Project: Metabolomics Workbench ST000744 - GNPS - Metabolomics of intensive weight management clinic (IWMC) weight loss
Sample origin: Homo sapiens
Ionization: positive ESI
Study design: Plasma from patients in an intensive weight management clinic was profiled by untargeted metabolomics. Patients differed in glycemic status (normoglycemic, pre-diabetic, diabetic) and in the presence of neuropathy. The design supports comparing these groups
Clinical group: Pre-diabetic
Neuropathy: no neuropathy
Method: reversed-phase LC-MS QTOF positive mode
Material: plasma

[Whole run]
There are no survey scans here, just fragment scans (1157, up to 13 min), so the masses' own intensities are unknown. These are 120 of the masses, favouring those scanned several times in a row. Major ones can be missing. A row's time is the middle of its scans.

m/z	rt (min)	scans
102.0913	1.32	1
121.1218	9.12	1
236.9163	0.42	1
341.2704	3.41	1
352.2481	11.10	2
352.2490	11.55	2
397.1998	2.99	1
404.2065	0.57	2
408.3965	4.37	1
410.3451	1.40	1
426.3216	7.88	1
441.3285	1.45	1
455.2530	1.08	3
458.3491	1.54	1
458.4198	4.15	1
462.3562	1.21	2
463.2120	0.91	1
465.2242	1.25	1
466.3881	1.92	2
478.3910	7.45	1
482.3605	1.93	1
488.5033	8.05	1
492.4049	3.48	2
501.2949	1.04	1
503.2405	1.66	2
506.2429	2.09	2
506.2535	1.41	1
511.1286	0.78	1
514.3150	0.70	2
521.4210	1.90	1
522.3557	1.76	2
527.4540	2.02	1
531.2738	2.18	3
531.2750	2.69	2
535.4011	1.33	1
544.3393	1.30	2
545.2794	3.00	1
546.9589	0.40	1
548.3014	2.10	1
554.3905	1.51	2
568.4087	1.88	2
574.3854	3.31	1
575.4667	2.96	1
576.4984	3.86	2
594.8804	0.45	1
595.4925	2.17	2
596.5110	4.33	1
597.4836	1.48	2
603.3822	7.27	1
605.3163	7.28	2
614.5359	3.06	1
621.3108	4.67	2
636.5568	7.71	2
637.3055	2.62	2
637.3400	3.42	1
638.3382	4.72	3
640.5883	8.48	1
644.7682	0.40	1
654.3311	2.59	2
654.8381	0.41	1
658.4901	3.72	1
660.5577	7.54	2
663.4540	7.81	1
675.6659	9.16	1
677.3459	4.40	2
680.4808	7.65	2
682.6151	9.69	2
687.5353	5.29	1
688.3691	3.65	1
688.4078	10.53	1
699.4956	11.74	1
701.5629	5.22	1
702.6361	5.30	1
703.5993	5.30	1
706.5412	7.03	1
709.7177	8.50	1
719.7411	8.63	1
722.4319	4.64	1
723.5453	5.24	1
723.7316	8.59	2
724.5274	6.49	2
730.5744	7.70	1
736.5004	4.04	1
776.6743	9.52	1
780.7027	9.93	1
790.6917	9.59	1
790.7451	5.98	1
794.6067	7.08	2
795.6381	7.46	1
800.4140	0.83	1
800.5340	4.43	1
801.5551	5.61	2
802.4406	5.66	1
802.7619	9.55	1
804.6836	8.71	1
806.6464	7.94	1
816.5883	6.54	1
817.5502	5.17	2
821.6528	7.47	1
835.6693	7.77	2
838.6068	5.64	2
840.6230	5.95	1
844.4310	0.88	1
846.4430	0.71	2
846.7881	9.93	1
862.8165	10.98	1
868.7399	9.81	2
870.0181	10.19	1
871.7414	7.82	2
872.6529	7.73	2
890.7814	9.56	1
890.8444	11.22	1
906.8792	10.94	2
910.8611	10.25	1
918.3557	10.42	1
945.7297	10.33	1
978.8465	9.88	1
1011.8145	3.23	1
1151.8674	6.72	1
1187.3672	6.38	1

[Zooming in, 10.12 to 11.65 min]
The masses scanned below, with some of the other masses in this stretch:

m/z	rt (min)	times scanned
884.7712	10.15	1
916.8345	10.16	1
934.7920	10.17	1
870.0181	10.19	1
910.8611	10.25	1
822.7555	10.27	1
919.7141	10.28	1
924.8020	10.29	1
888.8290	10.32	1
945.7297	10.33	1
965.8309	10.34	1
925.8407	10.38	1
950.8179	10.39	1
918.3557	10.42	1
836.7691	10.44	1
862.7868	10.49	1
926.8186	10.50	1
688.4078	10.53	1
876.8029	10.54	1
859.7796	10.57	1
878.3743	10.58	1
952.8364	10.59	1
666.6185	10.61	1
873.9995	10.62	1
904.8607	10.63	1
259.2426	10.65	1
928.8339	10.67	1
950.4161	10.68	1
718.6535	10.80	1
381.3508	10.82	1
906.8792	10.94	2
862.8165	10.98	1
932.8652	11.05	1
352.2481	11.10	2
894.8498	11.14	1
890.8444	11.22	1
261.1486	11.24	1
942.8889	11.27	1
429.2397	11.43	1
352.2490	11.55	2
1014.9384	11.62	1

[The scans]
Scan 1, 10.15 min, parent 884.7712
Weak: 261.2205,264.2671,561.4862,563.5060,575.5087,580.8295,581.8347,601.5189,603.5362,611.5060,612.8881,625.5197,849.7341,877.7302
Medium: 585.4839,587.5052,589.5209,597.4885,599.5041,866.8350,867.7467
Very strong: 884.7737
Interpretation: Composition C56H102NO6+; not identified further. Estimated probability 0.99. Likely class: Glycerolipids.
Assigned peaks:
884.7737 = precursor
867.7467 = C56H99O6+
849.7341 = C56H97O5+
625.5197 = C41H69O4+
603.5362 = C39H71O4+
601.5189 = C39H69O4+
599.5041 = C39H67O4+
597.4885 = C39H65O4+
589.5209 = C38H69O4+
587.5052 = C38H67O4+
585.4839 = C38H65O4+
563.5060 = C39H65NO+•
561.4862 = C36H65O4+
264.2671 = C18H34N+
261.2205 = C18H29O+

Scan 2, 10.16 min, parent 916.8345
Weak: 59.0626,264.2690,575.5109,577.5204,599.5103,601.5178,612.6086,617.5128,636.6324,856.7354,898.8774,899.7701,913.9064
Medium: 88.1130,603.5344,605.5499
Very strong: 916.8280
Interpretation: Ion C58H110NO6+, likely [M+NH4]+ of C58H106O6; structure open. Estimated probability 0.94. Likely class: Glycerolipids.
Assigned peaks:
916.8280 = precursor
617.5128 = C39H69O5+
612.6086 = C42H78NO+
605.5499 = C39H73O4+
603.5344 = C39H71O4+
601.5178 = C39H69O4+
577.5204 = C37H69O4+
264.2690 = C18H34N+

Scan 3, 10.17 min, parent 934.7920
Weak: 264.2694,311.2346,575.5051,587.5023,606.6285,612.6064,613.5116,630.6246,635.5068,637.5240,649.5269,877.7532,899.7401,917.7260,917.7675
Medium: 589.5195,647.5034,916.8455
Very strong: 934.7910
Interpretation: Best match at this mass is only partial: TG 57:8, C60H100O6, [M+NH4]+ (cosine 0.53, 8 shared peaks). No formula scored well.

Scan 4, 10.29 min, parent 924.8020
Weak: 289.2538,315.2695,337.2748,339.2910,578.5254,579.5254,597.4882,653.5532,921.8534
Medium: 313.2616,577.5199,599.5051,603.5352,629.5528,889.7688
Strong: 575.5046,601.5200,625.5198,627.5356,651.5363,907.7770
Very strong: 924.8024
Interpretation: Composition C59H106NO6+; not identified further. Estimated probability 1.00. Likely class: Glycerolipids.
Assigned peaks:
924.8024 = precursor
907.7770 = C59H103O6+
651.5363 = C43H71O4+
627.5356 = C41H71O4+
625.5198 = C41H69O4+
603.5352 = C39H71O4+
601.5200 = C39H69O4+
599.5051 = C39H67O4+
597.4882 = C39H65O4+
577.5199 = C37H69O4+
337.2748 = C21H37O3+

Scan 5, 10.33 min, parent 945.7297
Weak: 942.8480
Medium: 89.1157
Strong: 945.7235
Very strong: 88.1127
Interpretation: Composition C59H102KO6+; not identified further. Another ion of the same compound would help confirm this.

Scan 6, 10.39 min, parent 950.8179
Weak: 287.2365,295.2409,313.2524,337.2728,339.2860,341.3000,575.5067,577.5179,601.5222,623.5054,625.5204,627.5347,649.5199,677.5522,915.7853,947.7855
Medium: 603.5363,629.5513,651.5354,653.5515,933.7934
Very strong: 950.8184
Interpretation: Composition C61H108NO6+; not identified further. Estimated probability 1.00. Likely class: Glycerolipids.
Assigned peaks:
950.8184 = precursor
933.7934 = C61H105O6+
677.5522 = C45H73O4+
653.5515 = C43H73O4+
651.5354 = C43H71O4+
649.5199 = C43H69O4+
629.5513 = C41H73O4+
627.5347 = C41H71O4+
625.5204 = C41H69O4+
623.5054 = C41H67O4+
601.5222 = C42H67NO+•
577.5179 = C37H69O4+
575.5067 = C40H65NO+•
313.2524 = C22H33O+

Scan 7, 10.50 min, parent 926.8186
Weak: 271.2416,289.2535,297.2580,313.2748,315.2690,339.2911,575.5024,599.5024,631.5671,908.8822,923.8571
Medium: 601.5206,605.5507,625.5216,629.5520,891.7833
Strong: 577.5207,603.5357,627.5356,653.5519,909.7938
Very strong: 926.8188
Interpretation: Composition C59H108NO6+; not identified further. Estimated probability 1.00. Likely class: Glycerolipids.
Assigned peaks:
926.8188 = precursor
909.7938 = C59H105O6+
653.5519 = C43H73O4+
631.5671 = C41H75O4+
629.5520 = C41H73O4+
627.5356 = C41H71O4+
605.5507 = C39H73O4+
603.5357 = C39H71O4+
601.5206 = C39H69O4+
599.5024 = C39H67O4+
575.5024 = C37H67O4+
315.2690 = C22H35O+
313.2748 = C19H37O3+
297.2580 = C22H33+
289.2535 = C20H33O+

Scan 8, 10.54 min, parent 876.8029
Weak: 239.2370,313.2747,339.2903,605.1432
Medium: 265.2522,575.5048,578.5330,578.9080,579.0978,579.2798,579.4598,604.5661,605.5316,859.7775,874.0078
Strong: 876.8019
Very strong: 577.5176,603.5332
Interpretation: triacylglycerol; TG 52:2; C55H102O6; [M+NH4]+.
Assigned peaks:
876.8019 = precursor
859.7775 = C55H103O6+
604.5661 = C39H74NO3+
603.5332 = C39H71O4+
579.4598 = C35H63O6+
577.5176 = C37H69O4+
575.5048 = C37H67O4+
339.2903 = C21H39O3+
265.2522 = C18H33O+

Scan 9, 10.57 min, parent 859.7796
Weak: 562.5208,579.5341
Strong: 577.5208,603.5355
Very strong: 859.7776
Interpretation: Appears at about the same time as scan 8, and together they fit one molecule, C55H102O6, as [M+NH4]+ there and [M+H]+ here. So this ion is probably C55H103O6+.
Assigned peaks:
859.7776 = precursor
603.5355 = C39H71O4+
577.5208 = C37H69O4+

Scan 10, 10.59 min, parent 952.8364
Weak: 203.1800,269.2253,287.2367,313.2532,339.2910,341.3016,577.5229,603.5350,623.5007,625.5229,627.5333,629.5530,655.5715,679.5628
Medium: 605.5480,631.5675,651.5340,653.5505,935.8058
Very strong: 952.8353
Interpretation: Composition C61H110NO6+; not identified further. Estimated probability 1.00. Likely class: Glycerolipids.
Assigned peaks:
952.8353 = precursor
935.8058 = C61H107O6+
679.5628 = C45H75O4+
653.5505 = C43H73O4+
651.5340 = C43H71O4+
627.5333 = C41H71O4+
623.5007 = C41H67O4+
605.5480 = C39H73O4+
603.5350 = C39H71O4+
577.5229 = C40H67NO+•
313.2532 = C22H33O+
287.2367 = C20H31O+
269.2253 = C20H29+
203.1800 = C15H23+

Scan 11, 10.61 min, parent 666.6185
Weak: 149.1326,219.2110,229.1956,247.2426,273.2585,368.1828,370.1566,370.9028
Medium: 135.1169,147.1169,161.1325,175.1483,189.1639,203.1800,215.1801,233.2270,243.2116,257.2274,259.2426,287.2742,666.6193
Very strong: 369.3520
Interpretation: [M+NH4]+ of CE 18:2, C45H76O2 (rule-based lipid annotation).
Assigned peaks:
666.6193 = precursor
369.3520 = C27H45+
287.2742 = C21H35+
273.2585 = C20H33+
259.2426 = C19H31+
247.2426 = C18H31+
243.2116 = C18H27+
233.2270 = C17H29+
229.1956 = C17H25+
219.2110 = C16H27+
215.1801 = C16H23+
203.1800 = C15H23+
189.1639 = C14H21+
175.1483 = C13H19+
161.1325 = C12H17+
149.1326 = C11H17+
147.1169 = C11H15+
135.1169 = C10H15+

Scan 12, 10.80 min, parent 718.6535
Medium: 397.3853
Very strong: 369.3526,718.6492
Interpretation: CE 22:4, C49H80O2, [M+NH4]+; cholesteryl ester by its class-specific fragments.
Assigned peaks:
718.6492 = precursor
369.3526 = C27H45+

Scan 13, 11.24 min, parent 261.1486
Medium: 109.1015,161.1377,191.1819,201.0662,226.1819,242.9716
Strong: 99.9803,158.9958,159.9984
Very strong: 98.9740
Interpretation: Tentative composition C16H21O3+. Another ion of the same compound would help confirm this.

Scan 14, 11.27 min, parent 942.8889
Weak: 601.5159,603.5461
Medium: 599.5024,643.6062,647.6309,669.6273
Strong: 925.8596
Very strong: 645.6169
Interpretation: Tentative composition C61H116NO5+.
Assigned peaks:
925.8596 = C61H113O5+
647.6309 = C43H83O3+
645.6169 = C43H81O3+

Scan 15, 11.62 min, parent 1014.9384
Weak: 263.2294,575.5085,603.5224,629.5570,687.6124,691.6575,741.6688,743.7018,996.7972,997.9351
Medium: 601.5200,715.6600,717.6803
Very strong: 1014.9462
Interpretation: Composition C65H124NO6+; not identified further. Estimated probability 0.99. Likely class: Glycerolipids.
Assigned peaks:
1014.9462 = precursor
997.9351 = C65H123NO5+•
715.6600 = C47H87O4+
691.6575 = C45H87O4+
601.5200 = C39H69O4+

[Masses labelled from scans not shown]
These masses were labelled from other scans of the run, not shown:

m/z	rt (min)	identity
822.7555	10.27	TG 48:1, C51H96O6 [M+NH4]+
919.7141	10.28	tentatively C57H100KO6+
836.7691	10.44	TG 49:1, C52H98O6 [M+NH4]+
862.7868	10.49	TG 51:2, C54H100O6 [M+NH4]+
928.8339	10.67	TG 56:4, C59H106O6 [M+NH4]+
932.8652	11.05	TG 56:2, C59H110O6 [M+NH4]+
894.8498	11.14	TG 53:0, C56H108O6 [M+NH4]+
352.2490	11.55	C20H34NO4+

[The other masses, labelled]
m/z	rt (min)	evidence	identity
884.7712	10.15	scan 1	C56H102NO6+
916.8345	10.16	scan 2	probably C58H106O6 [M+NH4]+
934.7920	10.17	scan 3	unlabelled
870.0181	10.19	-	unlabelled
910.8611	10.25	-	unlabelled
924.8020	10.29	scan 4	C59H106NO6+
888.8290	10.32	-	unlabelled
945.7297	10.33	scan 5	probably C59H102KO6+
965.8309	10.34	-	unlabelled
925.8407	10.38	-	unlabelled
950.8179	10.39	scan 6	C61H108NO6+
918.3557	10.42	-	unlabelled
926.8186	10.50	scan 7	C59H108NO6+
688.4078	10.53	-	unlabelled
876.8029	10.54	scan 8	TG 52:2, C55H102O6 [M+NH4]+
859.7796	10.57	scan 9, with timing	probably [M+H]+ of the molecule that gives 876.8029 (TG 52:2)
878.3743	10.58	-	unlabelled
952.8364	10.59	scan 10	C61H110NO6+
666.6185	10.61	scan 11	CE 18:2, C45H76O2 [M+NH4]+
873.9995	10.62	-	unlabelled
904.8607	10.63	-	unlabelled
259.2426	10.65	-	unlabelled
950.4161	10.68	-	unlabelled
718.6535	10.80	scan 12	CE 22:4, C49H80O2 [M+NH4]+
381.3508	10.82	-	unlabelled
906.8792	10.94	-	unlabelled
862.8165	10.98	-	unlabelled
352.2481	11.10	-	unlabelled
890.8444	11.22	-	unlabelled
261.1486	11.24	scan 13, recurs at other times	tentatively C16H21O3+ (perhaps background, or a peak's tail)
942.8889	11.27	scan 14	tentatively C61H116NO5+
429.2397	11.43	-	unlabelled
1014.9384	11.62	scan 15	C65H124NO6+

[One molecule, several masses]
- At 10.54 min, 2 masses probably come from one molecule, TG 52:2 (C55H102O6): 876.8029 [M+NH4]+ and 859.7796 [M+H]+.